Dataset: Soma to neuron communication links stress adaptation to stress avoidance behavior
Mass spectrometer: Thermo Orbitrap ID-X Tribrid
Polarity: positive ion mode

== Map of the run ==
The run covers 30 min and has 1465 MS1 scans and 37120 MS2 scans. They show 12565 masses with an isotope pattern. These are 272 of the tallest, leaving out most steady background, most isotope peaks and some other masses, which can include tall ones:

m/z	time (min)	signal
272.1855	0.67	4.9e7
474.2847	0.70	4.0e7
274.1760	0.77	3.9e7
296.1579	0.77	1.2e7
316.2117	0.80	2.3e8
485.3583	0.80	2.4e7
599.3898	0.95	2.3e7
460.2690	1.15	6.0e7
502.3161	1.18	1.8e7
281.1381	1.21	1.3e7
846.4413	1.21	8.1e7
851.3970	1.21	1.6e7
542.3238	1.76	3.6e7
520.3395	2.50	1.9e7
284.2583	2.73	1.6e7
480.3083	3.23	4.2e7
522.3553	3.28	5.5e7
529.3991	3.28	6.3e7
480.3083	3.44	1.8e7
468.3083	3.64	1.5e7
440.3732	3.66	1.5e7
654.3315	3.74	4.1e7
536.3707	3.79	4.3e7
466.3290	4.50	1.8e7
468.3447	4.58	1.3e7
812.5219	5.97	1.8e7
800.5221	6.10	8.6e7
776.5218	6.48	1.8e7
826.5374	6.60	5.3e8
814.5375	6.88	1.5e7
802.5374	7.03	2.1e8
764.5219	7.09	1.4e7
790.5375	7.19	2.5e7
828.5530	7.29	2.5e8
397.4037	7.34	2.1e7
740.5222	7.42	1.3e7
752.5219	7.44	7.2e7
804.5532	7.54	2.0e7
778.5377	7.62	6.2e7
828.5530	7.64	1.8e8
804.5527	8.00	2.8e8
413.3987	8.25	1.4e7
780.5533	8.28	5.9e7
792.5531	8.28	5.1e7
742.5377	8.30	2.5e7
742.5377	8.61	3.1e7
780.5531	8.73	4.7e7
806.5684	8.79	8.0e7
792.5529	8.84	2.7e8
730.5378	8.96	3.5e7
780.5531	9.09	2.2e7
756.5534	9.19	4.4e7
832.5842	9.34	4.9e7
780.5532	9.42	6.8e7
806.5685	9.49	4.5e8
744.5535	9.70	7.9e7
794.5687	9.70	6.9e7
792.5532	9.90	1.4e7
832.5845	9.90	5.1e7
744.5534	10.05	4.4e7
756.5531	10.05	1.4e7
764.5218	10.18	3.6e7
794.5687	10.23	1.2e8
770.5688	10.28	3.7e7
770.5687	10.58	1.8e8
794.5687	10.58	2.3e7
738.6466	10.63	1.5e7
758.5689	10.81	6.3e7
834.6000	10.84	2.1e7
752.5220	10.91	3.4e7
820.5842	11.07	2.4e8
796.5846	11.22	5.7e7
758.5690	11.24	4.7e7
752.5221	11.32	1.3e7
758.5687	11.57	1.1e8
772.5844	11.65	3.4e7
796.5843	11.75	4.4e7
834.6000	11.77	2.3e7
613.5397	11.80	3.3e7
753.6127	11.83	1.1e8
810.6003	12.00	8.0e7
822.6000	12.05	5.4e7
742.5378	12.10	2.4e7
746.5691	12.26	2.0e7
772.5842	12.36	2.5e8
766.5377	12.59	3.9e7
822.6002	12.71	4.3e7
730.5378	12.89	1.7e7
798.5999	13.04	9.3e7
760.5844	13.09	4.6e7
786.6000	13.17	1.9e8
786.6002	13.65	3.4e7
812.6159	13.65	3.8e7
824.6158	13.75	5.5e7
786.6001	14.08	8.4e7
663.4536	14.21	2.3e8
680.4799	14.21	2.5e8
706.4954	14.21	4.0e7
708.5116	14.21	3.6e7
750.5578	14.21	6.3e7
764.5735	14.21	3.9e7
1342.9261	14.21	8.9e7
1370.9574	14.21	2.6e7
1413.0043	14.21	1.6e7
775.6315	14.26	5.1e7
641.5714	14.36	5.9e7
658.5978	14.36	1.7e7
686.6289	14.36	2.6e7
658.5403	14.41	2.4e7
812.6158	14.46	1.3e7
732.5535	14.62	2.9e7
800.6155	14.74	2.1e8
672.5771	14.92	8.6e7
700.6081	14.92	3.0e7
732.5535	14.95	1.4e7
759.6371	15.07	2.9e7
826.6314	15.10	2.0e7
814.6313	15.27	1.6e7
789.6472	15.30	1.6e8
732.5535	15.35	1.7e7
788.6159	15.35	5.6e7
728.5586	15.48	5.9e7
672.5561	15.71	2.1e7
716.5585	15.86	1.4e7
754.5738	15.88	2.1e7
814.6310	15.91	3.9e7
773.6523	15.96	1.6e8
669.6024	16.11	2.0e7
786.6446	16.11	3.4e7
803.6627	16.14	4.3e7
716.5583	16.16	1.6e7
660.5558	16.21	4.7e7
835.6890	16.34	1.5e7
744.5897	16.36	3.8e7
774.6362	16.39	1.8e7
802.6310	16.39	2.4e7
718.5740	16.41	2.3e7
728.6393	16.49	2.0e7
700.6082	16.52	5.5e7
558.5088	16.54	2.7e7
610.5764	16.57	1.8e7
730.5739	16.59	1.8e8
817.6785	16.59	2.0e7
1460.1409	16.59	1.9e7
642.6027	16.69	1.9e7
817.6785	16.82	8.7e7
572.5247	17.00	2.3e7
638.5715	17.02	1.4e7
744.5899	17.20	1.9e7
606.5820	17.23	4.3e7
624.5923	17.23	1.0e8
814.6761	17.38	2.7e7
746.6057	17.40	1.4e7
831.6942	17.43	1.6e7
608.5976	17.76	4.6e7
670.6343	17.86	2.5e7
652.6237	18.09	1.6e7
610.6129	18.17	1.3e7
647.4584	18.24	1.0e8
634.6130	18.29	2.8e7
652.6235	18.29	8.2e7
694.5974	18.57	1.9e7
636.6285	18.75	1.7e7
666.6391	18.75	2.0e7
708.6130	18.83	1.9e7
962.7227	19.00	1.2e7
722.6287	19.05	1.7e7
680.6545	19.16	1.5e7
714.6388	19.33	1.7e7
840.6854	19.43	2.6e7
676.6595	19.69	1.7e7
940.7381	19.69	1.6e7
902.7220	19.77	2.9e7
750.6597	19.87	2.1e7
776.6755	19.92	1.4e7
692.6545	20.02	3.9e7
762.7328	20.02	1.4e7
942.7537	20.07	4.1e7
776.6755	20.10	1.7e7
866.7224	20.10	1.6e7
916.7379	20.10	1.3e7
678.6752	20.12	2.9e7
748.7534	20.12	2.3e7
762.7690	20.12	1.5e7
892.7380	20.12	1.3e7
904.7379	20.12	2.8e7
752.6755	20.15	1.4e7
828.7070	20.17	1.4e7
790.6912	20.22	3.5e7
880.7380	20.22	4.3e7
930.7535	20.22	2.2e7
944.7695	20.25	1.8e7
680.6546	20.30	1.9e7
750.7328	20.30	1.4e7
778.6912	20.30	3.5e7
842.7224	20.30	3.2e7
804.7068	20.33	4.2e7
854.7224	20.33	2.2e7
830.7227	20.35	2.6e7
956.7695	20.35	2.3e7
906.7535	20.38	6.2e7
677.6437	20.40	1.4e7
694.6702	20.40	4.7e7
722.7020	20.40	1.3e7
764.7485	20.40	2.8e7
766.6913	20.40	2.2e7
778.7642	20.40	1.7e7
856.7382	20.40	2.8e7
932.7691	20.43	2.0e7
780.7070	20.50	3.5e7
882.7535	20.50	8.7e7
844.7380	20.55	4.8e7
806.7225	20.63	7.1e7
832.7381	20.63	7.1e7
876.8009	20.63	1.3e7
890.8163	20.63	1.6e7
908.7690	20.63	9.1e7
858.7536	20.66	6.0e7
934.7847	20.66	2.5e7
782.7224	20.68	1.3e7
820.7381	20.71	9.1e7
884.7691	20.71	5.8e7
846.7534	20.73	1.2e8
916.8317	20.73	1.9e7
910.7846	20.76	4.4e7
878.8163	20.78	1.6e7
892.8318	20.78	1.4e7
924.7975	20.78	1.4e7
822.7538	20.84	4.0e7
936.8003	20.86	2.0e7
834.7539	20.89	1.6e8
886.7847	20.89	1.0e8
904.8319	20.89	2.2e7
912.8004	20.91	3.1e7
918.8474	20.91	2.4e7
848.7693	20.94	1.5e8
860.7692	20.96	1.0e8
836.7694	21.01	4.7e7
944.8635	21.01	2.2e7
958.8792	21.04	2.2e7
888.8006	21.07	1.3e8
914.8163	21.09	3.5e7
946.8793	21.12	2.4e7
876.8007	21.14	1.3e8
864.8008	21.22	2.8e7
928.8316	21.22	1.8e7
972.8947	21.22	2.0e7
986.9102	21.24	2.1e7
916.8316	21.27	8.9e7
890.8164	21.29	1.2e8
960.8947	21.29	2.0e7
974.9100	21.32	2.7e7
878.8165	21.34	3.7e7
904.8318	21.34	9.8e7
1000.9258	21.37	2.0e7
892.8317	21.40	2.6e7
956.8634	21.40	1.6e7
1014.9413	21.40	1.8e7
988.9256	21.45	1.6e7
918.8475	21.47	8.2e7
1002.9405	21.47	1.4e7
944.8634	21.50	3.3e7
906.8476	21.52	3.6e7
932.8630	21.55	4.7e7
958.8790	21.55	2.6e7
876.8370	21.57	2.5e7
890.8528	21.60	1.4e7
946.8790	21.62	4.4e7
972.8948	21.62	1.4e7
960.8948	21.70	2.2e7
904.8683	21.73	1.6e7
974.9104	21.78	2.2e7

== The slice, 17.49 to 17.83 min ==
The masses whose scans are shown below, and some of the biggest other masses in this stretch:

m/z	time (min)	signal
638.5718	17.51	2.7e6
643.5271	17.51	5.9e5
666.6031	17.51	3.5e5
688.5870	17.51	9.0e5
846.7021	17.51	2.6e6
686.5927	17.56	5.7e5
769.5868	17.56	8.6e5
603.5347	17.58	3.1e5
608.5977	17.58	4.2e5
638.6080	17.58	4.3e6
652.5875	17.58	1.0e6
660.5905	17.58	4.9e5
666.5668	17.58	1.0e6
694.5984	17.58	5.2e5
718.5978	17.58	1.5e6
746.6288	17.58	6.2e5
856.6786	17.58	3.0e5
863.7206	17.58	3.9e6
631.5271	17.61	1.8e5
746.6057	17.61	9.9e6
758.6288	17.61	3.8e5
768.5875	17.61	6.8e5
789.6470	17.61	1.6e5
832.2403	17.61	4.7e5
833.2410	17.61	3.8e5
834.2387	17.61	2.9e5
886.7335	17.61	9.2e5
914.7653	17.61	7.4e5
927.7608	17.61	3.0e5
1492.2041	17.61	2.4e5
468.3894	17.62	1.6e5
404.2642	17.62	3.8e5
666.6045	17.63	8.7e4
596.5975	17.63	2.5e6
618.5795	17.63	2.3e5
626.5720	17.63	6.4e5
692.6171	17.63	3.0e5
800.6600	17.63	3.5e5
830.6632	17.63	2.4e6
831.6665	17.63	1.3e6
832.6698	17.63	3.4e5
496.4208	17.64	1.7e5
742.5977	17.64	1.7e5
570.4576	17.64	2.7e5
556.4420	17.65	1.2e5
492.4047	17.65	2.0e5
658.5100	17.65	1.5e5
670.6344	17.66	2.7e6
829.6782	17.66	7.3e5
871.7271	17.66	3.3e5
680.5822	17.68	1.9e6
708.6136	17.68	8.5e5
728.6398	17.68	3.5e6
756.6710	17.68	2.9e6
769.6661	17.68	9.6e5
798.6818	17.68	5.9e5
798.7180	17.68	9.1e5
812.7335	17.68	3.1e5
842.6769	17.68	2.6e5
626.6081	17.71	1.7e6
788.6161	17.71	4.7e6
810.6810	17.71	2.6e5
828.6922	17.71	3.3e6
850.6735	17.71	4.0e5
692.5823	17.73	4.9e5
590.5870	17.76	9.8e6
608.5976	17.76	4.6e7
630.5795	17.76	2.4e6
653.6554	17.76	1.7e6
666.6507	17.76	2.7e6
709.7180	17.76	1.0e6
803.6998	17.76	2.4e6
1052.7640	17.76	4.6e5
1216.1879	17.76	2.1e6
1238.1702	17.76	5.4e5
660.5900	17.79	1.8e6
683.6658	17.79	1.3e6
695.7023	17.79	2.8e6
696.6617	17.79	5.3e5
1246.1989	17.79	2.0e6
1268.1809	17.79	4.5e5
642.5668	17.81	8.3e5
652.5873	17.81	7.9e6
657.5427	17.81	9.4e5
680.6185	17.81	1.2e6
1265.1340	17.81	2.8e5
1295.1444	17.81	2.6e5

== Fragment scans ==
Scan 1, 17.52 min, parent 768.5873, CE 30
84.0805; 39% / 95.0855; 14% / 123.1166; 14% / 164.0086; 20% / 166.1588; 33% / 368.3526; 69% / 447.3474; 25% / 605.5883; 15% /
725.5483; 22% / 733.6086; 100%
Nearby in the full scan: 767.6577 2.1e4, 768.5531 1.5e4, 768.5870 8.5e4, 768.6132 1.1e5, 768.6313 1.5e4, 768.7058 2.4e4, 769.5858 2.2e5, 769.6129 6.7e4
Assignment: By mass alone: 166.1588 C11H20N+, 123.1166 C9H15+, 95.0855 C7H11+, 84.0805 C5H10N+. No confident formula. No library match. The spectrum may be mixed.

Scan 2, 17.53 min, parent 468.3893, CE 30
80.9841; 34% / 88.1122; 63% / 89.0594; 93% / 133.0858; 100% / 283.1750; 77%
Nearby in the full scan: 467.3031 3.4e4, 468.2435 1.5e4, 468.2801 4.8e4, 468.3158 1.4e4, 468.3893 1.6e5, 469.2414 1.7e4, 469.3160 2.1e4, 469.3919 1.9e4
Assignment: Best ion formula, uncertain: C24H54NO7+. Confidence 0.82.
Peak assignments:
  283.1750 C12H27O7+

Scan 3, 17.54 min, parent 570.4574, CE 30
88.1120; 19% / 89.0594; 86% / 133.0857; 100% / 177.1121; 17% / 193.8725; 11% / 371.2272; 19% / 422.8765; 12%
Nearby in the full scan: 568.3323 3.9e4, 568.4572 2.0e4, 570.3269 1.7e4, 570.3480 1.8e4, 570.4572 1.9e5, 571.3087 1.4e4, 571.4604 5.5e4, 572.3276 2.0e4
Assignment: Likely formula C29H60O9 ([M+NH4]+, ion C29H64NO9+). Confidence 0.94. Class: Organooxygen compounds.
Peak assignments:
  371.2272 C16H35O9+
  177.1121 C8H17O4+
  133.0857 C6H13O3+
  89.0594 C4H9O2+
Possible structures for C29H60O9 [M+NH4]+ (probability):
  CCCCCCCCCCCC(C)OCCOCCOCCOCCOCCOCCOCCOCCO: 0.26
  CCCCCCCCCCCCCOCCOCCOCCOCCOCCOCCOCCOCCO: 0.14
  CCCCCCCCCCC(CC)OCCOCCOCCOCCOCCOCCOCCOCCO (in silico): 0.04
  CCCCCCC(CCCCCC)OCCOCCOCCOCCOCCOCCOCCOCCO (in silico): 0.03
  none of these: 0.53

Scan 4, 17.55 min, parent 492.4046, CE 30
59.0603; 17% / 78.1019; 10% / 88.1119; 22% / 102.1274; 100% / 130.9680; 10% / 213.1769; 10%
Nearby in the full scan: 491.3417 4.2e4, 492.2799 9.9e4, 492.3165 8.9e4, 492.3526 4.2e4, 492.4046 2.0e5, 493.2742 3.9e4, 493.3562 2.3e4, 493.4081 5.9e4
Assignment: Best ion formula, uncertain: C30H54NO4+. Confidence 0.65. The spectrum may be mixed.
Peak assignments:
  102.1274 C6H16N+
  88.1119 C5H14N+

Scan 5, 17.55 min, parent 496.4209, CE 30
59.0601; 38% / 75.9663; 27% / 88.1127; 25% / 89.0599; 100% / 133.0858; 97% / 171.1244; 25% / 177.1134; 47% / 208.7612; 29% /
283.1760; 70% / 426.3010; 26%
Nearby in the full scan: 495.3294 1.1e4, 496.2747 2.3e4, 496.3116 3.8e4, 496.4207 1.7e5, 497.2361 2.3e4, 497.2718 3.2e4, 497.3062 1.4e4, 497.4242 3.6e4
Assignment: Best ion formula, uncertain: C26H58NO7+. A better scan would help confirm this.

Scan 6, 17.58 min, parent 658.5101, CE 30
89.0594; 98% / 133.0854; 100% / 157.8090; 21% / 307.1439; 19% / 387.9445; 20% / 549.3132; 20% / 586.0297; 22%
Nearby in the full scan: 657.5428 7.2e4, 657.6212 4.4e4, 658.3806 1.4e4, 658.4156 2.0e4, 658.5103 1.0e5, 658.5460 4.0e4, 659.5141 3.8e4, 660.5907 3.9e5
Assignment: Likely formula C33H68O11 ([M+NH4]+, ion C33H72NO11+). Confidence 0.74.
Peak assignments:
  133.0854 C6H13O3+
  89.0594 C4H9O2+
Possible structures for C33H68O11 [M+NH4]+ (probability):
  C13-Alcohol-10-ethoxylate, CCCCCCCCCCCCCOCCOCCOCCOCCOCCOCCOCCOCCOCCOCCO: 0.20
  none of these: 0.80

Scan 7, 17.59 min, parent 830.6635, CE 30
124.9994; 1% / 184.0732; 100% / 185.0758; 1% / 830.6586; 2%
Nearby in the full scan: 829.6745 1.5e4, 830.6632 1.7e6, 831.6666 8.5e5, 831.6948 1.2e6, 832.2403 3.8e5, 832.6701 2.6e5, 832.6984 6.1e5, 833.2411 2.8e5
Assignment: Composition C47H93NO8P+; not identified further. Confidence 1.00. Class: Glycerophospholipids.
Peak assignments:
  830.6586 C47H93NO8P+ (precursor)
  184.0732 C5H15NO4P+

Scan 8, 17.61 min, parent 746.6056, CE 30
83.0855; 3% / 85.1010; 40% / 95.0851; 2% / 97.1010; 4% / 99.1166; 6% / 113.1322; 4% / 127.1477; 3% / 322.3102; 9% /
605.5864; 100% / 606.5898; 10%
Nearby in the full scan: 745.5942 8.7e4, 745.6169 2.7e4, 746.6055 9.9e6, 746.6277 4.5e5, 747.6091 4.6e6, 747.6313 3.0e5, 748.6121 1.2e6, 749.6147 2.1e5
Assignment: Composition C42H85NO7P+; not identified further. Confidence 1.00. Class: Glycerophospholipids.
Peak assignments:
  605.5864 C40H77O3+
  322.3102 C21H40NO+
  99.1166 C7H15+
  85.1010 C6H13+

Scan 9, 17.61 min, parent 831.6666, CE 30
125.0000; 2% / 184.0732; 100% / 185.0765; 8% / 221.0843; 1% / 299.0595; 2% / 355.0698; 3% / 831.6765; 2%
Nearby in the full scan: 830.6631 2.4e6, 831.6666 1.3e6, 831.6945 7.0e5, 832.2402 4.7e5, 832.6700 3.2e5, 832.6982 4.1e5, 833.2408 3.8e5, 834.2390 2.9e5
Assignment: Probably PC 39:1, C47H92NO8P, as [M+H]+. The selected precursor is its M+1 isotope peak. Confidence 0.79.

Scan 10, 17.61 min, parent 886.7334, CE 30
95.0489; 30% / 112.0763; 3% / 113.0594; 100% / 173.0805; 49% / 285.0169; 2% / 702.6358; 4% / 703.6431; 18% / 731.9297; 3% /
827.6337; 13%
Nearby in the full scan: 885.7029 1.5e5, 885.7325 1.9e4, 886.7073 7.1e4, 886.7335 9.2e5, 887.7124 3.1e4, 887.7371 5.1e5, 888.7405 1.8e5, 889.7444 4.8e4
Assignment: By mass alone: 173.0805 C8H13O4+, 113.0594 C6H9O2+, 95.0489 C6H7O+. No confident formula. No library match.

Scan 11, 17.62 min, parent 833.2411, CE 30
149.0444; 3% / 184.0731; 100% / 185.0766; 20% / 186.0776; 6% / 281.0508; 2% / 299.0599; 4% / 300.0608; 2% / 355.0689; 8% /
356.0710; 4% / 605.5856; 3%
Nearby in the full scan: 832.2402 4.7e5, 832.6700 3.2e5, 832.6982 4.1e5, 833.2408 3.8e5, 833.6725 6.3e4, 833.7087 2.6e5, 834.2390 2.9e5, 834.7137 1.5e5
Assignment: Reads as siloxane background ion. A better scan would help confirm this. Confidence 0.93. The spectrum may be mixed.

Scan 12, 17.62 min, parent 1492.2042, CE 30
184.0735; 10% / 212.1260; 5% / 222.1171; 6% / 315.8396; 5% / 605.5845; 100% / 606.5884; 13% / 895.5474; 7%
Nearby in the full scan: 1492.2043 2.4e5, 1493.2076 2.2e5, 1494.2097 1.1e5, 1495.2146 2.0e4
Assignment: Best ion formula, uncertain: C84H169N2O14P2+. Another ion of the same compound would help confirm this. Much of the strong signal is not assigned to this ion.

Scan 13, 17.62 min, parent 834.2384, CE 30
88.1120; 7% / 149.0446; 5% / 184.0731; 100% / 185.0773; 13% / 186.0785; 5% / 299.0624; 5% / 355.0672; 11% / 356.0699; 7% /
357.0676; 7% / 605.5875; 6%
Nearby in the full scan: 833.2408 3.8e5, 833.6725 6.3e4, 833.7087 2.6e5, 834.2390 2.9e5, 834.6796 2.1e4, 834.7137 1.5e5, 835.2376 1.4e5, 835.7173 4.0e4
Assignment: Reads as siloxane background ion. A better scan would help confirm this. Confidence 0.93. The spectrum may be mixed.

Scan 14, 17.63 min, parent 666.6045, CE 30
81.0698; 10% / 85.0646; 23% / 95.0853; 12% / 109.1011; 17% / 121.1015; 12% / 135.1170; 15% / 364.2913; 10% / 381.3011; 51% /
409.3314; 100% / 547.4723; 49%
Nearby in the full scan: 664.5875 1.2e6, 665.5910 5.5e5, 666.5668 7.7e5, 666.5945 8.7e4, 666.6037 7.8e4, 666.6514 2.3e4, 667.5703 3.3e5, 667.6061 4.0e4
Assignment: Likely formula C41H76O5 ([M+NH4]+, ion C41H80NO5+). A better scan would help confirm this. Confidence 0.81. The spectrum may be mixed.
Peak assignments:
  409.3314 C25H45O4+
  135.1170 C10H15+
  121.1015 C9H13+
  109.1011 C8H13+
  95.0853 C7H11+
  85.0646 C5H9O+
  81.0698 C6H9+

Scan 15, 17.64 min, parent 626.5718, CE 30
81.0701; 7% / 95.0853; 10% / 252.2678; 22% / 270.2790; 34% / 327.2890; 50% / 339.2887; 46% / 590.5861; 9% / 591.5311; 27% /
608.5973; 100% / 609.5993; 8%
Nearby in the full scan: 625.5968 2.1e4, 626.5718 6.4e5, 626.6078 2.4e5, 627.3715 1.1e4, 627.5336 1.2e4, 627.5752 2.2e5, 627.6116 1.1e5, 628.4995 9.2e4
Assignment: Composition C38H76NO5+; not identified further. Confidence 1.00. Class: Glycerolipids.
Peak assignments:
  339.2887 C21H39O3+
  327.2890 C20H39O3+
  270.2790 C17H36NO+
  252.2678 C17H34N+
  95.0853 C7H11+
  81.0701 C6H9+

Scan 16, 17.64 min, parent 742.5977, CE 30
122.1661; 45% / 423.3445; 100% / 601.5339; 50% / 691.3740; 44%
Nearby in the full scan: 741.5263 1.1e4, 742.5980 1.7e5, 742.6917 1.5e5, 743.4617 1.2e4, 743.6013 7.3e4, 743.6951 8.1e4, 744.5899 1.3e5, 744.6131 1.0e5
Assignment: Best ion formula, uncertain: C46H80NO6+. A better scan would help confirm this.

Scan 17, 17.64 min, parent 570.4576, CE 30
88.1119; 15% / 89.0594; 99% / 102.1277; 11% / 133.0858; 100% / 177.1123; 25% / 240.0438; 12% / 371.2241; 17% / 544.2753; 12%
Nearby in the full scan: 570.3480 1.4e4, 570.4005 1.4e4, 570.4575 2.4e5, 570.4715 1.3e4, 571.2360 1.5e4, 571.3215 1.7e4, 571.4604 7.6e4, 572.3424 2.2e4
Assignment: Likely formula C29H60O9 ([M+NH4]+, ion C29H64NO9+). Confidence 0.93. Class: Organooxygen compounds.
Peak assignments:
  177.1123 C8H17O4+
  133.0858 C6H13O3+
  89.0594 C4H9O2+
Possible structures for C29H60O9 [M+NH4]+ (probability):
  CCCCCCCCCCCC(C)OCCOCCOCCOCCOCCOCCOCCOCCO: 0.26
  CCCCCCCCCCCCCOCCOCCOCCOCCOCCOCCOCCOCCO: 0.14
  CCCCCCCCCCC(CC)OCCOCCOCCOCCOCCOCCOCCOCCO (in silico): 0.04
  CCCCCCC(CCCCCC)OCCOCCOCCOCCOCCOCCOCCOCCO (in silico): 0.03
  none of these: 0.53

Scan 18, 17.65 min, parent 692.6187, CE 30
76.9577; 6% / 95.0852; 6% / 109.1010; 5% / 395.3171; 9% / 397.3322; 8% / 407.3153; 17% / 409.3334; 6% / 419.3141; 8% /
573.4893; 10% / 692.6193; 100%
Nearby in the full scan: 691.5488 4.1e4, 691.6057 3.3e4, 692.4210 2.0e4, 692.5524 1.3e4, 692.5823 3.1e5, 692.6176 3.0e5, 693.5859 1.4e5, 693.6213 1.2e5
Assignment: By mass alone: 109.1010 C8H13+, 95.0852 C7H11+. No confident formula. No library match. The spectrum may be mixed.

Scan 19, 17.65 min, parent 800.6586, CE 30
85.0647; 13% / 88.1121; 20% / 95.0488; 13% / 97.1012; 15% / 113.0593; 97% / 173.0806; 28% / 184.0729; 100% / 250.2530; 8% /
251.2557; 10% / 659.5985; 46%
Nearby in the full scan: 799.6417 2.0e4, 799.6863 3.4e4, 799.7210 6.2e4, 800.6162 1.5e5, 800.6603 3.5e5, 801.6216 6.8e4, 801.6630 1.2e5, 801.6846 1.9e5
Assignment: By mass alone: 173.0806 C8H13O4+, 113.0593 C6H9O2+, 97.1012 C7H13+, 95.0488 C6H7O+, 88.1121 C5H14N+, 85.0647 C5H9O+. No confident formula. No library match.

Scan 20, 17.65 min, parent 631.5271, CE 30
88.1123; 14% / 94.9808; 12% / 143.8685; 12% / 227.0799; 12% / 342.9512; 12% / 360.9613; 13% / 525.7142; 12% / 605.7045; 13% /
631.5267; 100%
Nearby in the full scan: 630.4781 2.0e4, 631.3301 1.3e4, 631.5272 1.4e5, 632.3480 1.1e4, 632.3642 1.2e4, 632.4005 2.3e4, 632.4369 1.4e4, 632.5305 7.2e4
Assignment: Composition C38H72NaO5+; not identified further. Another ion of the same compound would help confirm this. Much of the strong signal is not assigned to this ion.

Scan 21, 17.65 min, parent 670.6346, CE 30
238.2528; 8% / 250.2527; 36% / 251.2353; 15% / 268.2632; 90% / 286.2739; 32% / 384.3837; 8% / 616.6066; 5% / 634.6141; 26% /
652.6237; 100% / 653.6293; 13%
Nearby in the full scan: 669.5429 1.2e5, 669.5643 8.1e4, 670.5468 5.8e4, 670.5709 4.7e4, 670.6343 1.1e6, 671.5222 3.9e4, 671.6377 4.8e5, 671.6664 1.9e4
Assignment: Likely formula C41H83NO5 ([M+H]+, ion C41H84NO5+). Confidence 0.99.
Peak assignments:
  652.6237 C41H82NO4+ (H2O lost)
  384.3837 C24H50NO2+
  286.2739 C17H36NO2+
  268.2632 C17H34NO+
  250.2527 C17H32N+
  238.2528 C16H32N+

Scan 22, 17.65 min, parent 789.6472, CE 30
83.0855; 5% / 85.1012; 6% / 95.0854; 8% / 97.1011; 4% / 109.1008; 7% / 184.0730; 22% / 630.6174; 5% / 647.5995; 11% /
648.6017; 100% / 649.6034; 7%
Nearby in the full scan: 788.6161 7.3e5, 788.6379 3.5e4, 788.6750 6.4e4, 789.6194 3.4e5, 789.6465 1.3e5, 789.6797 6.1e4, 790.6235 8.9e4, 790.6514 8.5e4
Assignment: Tentatively the lipid PE-Cer 42:1;O3 (C44H89N2O7P, [M+H]+). Confidence 0.58. The spectrum may be mixed.
Peak assignments:
  630.6174 C42H80NO2+
  184.0730 C5H15NO4P+
  109.1008 C8H13+
  97.1011 C7H13+
  95.0854 C7H11+
  85.1012 C6H13+
  83.0855 C6H11+

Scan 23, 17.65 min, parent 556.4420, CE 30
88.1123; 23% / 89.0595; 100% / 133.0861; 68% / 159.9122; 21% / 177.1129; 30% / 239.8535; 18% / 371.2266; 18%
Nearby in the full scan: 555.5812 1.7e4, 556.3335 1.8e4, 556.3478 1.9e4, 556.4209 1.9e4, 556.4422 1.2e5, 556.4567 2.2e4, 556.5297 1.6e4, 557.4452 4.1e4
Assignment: Composition C28H62NO9+; not identified further. Confidence 1.00. Class: Organooxygen compounds.
Peak assignments:
  371.2266 C16H35O9+
  133.0861 C6H13O3+
  89.0595 C4H9O2+

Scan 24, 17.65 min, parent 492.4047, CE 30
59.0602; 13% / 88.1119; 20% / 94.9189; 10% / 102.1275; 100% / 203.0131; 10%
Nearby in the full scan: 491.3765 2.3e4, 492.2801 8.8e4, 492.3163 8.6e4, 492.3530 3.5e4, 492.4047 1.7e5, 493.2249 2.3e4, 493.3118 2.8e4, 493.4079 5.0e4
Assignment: Best ion formula, uncertain: C30H54NO4+. Confidence 0.81. The spectrum may be mixed.
Peak assignments:
  102.1275 C6H16N+
  88.1119 C5H14N+

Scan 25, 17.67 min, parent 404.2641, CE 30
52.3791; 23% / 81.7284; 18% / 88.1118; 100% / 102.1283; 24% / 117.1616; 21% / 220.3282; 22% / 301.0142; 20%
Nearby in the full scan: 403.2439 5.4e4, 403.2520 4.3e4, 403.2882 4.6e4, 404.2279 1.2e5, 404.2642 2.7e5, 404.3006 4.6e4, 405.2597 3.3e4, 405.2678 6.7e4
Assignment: Best ion formula, uncertain: C20H38NO7+. Another ion of the same compound would help confirm this. Confidence 0.74.
Peak assignments:
  102.1283 C6H16N+
  88.1118 C5H14N+

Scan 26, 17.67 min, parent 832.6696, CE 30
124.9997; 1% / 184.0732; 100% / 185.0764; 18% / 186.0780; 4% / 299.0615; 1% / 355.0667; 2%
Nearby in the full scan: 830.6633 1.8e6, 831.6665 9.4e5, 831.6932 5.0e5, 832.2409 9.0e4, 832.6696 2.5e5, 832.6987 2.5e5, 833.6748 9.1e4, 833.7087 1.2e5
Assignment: Probably PC 39:1, C47H92NO8P, as [M+H]+. The selected precursor is its M+2 isotope peak. Confidence 0.79. The spectrum may be mixed.

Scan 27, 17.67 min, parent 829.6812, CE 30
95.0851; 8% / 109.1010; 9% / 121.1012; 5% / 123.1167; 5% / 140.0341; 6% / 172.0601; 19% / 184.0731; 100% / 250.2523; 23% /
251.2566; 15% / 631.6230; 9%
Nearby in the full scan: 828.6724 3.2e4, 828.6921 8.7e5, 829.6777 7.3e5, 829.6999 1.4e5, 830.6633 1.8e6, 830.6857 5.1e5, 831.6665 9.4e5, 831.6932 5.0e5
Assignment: By mass alone: 172.0601 C7H10NO4+, 140.0341 C6H6NO3+, 123.1167 C9H15+, 121.1012 C9H13+, 109.1010 C8H13+, 95.0851 C7H11+. No confident formula. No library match.

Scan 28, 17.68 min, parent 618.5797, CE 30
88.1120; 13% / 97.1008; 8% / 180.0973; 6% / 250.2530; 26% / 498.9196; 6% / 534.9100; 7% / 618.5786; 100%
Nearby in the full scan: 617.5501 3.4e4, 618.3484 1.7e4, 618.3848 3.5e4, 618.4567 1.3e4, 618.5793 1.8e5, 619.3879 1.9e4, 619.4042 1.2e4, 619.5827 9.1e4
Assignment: Lipid Cer 38:0;O2 (C38H77NO3, [M+Na]+); chains and positions are not fixed. Another ion of the same compound would help confirm this. Confidence 0.92.
Peak assignments:
  618.5786 C38H77NNaO3+ (precursor)
  250.2530 C17H32N+
  97.1008 C7H13+
  88.1120 C5H14N+

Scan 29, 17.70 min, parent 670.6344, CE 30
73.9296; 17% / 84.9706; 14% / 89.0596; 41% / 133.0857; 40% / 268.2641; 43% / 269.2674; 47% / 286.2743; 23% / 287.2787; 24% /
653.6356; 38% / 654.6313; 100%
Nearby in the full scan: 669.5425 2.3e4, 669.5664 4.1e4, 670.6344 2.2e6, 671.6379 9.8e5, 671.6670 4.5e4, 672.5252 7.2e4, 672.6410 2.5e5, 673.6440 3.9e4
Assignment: Composition C41H84NO5+; not identified further. A better scan would help confirm this. Much of the strong signal is not assigned to this ion.

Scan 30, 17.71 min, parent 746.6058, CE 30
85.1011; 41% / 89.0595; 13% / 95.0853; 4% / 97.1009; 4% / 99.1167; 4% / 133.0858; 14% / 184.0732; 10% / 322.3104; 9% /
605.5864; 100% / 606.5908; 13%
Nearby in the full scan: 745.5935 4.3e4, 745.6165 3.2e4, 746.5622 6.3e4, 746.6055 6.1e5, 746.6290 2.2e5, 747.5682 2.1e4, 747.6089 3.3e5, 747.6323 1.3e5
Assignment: Composition C42H85NO7P+; not identified further. Confidence 1.00. Class: Glycerophospholipids.
Peak assignments:
  605.5864 C40H77O3+
  322.3104 C21H40NO+
  184.0732 C5H15NO4P+
  99.1167 C7H15+
  95.0853 C7H11+
  85.1011 C6H13+

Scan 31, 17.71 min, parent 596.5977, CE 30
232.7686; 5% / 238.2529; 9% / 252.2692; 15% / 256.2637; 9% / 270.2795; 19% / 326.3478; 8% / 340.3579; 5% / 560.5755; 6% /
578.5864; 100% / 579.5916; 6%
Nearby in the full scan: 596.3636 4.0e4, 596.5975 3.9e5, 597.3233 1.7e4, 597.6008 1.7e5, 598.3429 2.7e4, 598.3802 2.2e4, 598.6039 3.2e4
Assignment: Appears at about the same time as scan 28, and the two masses fit one molecule, C38H77NO3, as [M+Na]+ there and [M+H]+ here. The ion is then C38H78NO3+.
Peak assignments:
  578.5864 C38H76NO2+ (H2O lost)
  560.5755 C38H74NO+ (2 H2O lost)
  270.2795 C17H36NO+
  256.2637 C16H34NO+
  238.2529 C16H32N+

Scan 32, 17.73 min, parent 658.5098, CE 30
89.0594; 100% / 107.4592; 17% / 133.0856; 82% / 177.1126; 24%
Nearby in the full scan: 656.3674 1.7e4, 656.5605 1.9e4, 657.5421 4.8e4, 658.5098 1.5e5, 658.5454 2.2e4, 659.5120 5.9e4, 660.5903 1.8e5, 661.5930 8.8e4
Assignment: Likely formula C33H68O11 ([M+NH4]+, ion C33H72NO11+). Confidence 0.78. Class: Organooxygen compounds.
Peak assignments:
  177.1126 C8H17O4+
  133.0856 C6H13O3+
  89.0594 C4H9O2+
Possible structures for C33H68O11 [M+NH4]+ (probability):
  C13-Alcohol-10-ethoxylate, CCCCCCCCCCCCCOCCOCCOCCOCCOCCOCCOCCOCCOCCOCCO: 0.23
  CCCCCCCCCCCC(C)OCCOCCOCCOCCOCCOCCOCCOCCOCCOCCO: 0.20
  CC(C)CCCCCCCCCCOCCOCCOCCOCCOCCOCCOCCOCCOCCOCCO: 0.05
  none of these: 0.52

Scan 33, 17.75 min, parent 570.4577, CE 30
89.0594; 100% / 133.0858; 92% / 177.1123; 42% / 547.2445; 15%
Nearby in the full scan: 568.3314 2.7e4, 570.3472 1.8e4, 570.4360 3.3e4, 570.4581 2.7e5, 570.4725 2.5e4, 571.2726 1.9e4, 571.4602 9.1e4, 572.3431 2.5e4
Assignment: Likely formula C29H60O9 ([M+NH4]+, ion C29H64NO9+). Confidence 0.94. Class: Organooxygen compounds.
Peak assignments:
  177.1123 C8H17O4+
  133.0858 C6H13O3+
  89.0594 C4H9O2+
Possible structures for C29H60O9 [M+NH4]+ (probability):
  CCCCCCCCCCCC(C)OCCOCCOCCOCCOCCOCCOCCOCCO: 0.26
  CCCCCCCCCCCCCOCCOCCOCCOCCOCCOCCOCCOCCO: 0.14
  CCCCCCCCCCC(CC)OCCOCCOCCOCCOCCOCCOCCOCCO (in silico): 0.04
  CCCCCCC(CCCCCC)OCCOCCOCCOCCOCCOCCOCCOCCO (in silico): 0.03
  none of these: 0.53

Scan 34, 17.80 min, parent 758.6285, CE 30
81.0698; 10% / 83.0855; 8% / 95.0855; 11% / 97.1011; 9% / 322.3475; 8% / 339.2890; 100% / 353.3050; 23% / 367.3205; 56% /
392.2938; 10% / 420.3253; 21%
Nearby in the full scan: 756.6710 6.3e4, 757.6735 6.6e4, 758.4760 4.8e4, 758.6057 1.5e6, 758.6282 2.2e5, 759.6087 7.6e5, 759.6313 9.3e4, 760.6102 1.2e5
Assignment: By mass alone: 97.1011 C7H13+, 95.0855 C7H11+, 83.0855 C6H11+, 81.0698 C6H9+. No confident formula. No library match. The spectrum may be mixed.

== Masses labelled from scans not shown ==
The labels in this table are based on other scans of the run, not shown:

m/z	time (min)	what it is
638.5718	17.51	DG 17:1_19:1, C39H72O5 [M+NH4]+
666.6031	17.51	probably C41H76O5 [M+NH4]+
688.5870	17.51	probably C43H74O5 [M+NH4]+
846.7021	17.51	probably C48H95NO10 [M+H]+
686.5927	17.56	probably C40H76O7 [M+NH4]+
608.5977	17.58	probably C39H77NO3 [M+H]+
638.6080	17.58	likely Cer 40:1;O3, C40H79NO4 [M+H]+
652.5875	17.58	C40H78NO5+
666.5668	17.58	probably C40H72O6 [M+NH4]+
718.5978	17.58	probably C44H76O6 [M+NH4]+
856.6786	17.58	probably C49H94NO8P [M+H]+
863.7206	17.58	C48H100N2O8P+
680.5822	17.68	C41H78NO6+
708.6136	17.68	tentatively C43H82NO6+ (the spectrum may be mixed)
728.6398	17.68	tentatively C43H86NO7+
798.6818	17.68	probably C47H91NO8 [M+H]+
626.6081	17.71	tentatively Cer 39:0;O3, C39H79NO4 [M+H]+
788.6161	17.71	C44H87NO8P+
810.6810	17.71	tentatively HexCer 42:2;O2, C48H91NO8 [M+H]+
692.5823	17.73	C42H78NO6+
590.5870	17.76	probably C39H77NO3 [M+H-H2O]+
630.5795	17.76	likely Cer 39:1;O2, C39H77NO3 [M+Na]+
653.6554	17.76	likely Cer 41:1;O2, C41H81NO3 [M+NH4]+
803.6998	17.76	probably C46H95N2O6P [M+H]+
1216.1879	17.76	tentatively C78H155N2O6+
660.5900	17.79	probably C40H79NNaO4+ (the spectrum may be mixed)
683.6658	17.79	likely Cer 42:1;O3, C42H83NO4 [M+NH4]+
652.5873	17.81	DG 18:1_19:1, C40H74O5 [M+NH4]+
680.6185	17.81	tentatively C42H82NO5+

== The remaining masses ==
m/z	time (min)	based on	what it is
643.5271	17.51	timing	probably [M+Na]+ of the molecule that gives 638.5718 (DG 17:1_19:1)
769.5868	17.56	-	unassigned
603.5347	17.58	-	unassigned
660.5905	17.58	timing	probably [M+Na]+ of the molecule that gives 638.6080 (likely Cer 40:1;O3)
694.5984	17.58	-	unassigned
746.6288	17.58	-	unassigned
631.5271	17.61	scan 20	probably C38H72NaO5+ (the spectrum may be mixed)
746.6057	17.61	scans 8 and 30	C42H85NO7P+
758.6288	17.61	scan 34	unassigned
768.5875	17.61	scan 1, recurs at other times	unassigned (perhaps background, or a peak's tail)
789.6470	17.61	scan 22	tentatively PE-Cer 42:1;O3, C44H89N2O7P [M+H]+ (the spectrum may be mixed)
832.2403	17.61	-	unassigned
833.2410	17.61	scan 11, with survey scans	probably an isotope peak of 832.2403
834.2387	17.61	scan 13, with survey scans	probably an isotope peak of 832.2403
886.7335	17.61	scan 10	unassigned
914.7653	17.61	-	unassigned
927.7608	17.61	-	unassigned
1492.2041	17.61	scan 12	tentatively C84H169N2O14P2+ (the spectrum may be mixed)
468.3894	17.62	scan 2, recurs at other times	tentatively C24H54NO7+ (perhaps background, or a peak's tail)
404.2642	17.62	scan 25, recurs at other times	tentatively C20H38NO7+ (perhaps background, or a peak's tail)
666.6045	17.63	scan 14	probably C41H76O5 [M+NH4]+ (the spectrum may be mixed)
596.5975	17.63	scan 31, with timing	probably [M+H]+ of the molecule that gives 618.5795 (likely Cer 38:0;O2)
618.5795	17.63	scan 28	likely Cer 38:0;O2, C38H77NO3 [M+Na]+
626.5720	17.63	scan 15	C38H76NO5+
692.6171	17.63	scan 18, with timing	probably [M+Na]+ of the molecule that gives 670.6344 (C41H83NO5)
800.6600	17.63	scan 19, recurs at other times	unassigned (perhaps background, or a peak's tail)
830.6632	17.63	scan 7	C47H93NO8P+
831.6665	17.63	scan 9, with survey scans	probably an isotope peak of 830.6632
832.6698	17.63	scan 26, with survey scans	probably an isotope peak of 830.6632
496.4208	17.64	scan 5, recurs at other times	tentatively C26H58NO7+ (perhaps background, or a peak's tail)
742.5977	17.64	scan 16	tentatively C46H80NO6+
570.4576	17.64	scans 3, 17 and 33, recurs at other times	probably C29H60O9 [M+NH4]+ (perhaps background, or a peak's tail)
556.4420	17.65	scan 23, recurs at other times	C28H62NO9+ (perhaps background, or a peak's tail)
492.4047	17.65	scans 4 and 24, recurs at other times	tentatively C30H54NO4+ (the spectrum may be mixed) (perhaps background, or a peak's tail)
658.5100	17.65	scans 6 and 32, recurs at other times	probably C33H68O11 [M+NH4]+ (perhaps background, or a peak's tail)
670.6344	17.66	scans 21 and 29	probably C41H83NO5 [M+H]+
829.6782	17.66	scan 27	unassigned
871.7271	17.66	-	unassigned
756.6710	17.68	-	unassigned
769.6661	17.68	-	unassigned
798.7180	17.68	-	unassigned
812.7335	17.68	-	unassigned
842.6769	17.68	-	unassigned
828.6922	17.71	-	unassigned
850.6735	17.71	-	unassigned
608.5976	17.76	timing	probably [M+H]+ of the molecule that gives 630.5795 (likely Cer 39:1;O2)
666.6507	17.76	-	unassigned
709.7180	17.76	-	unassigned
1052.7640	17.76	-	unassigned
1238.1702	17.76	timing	probably [2M+Na]+ of the molecule that gives 630.5795 (likely Cer 39:1;O2)
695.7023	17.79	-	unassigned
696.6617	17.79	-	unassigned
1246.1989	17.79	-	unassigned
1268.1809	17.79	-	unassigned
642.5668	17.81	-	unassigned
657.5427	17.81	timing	probably [M+Na]+ of the molecule that gives 652.5873 (DG 18:1_19:1)
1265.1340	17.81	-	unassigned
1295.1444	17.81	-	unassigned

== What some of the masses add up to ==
- At 17.51 min, 2 masses probably come from one molecule, DG 17:1_19:1 (C39H72O5): 638.5718 [M+NH4]+ and 643.5271 [M+Na]+.
- At 17.58 min, 2 masses probably come from one molecule, likely Cer 40:1;O3 (C40H79NO4): 638.6080 [M+H]+ and 660.5905 [M+Na]+.
- At 17.63 min, 2 masses probably come from one molecule, likely Cer 38:0;O2 (C38H77NO3): 618.5795 [M+Na]+ and 596.5975 [M+H]+.
- At 17.66 min, 2 masses probably come from one molecule, C41H83NO5: 670.6344 [M+H]+ and 692.6171 [M+Na]+.
- At 17.76 min, 3 masses probably come from one molecule, likely Cer 39:1;O2 (C39H77NO3): 630.5795 [M+Na]+, 608.5976 [M+H]+ and 1238.1702 [2M+Na]+.
- At 17.81 min, 2 masses probably come from one molecule, DG 18:1_19:1 (C40H74O5): 652.5873 [M+NH4]+ and 657.5427 [M+Na]+.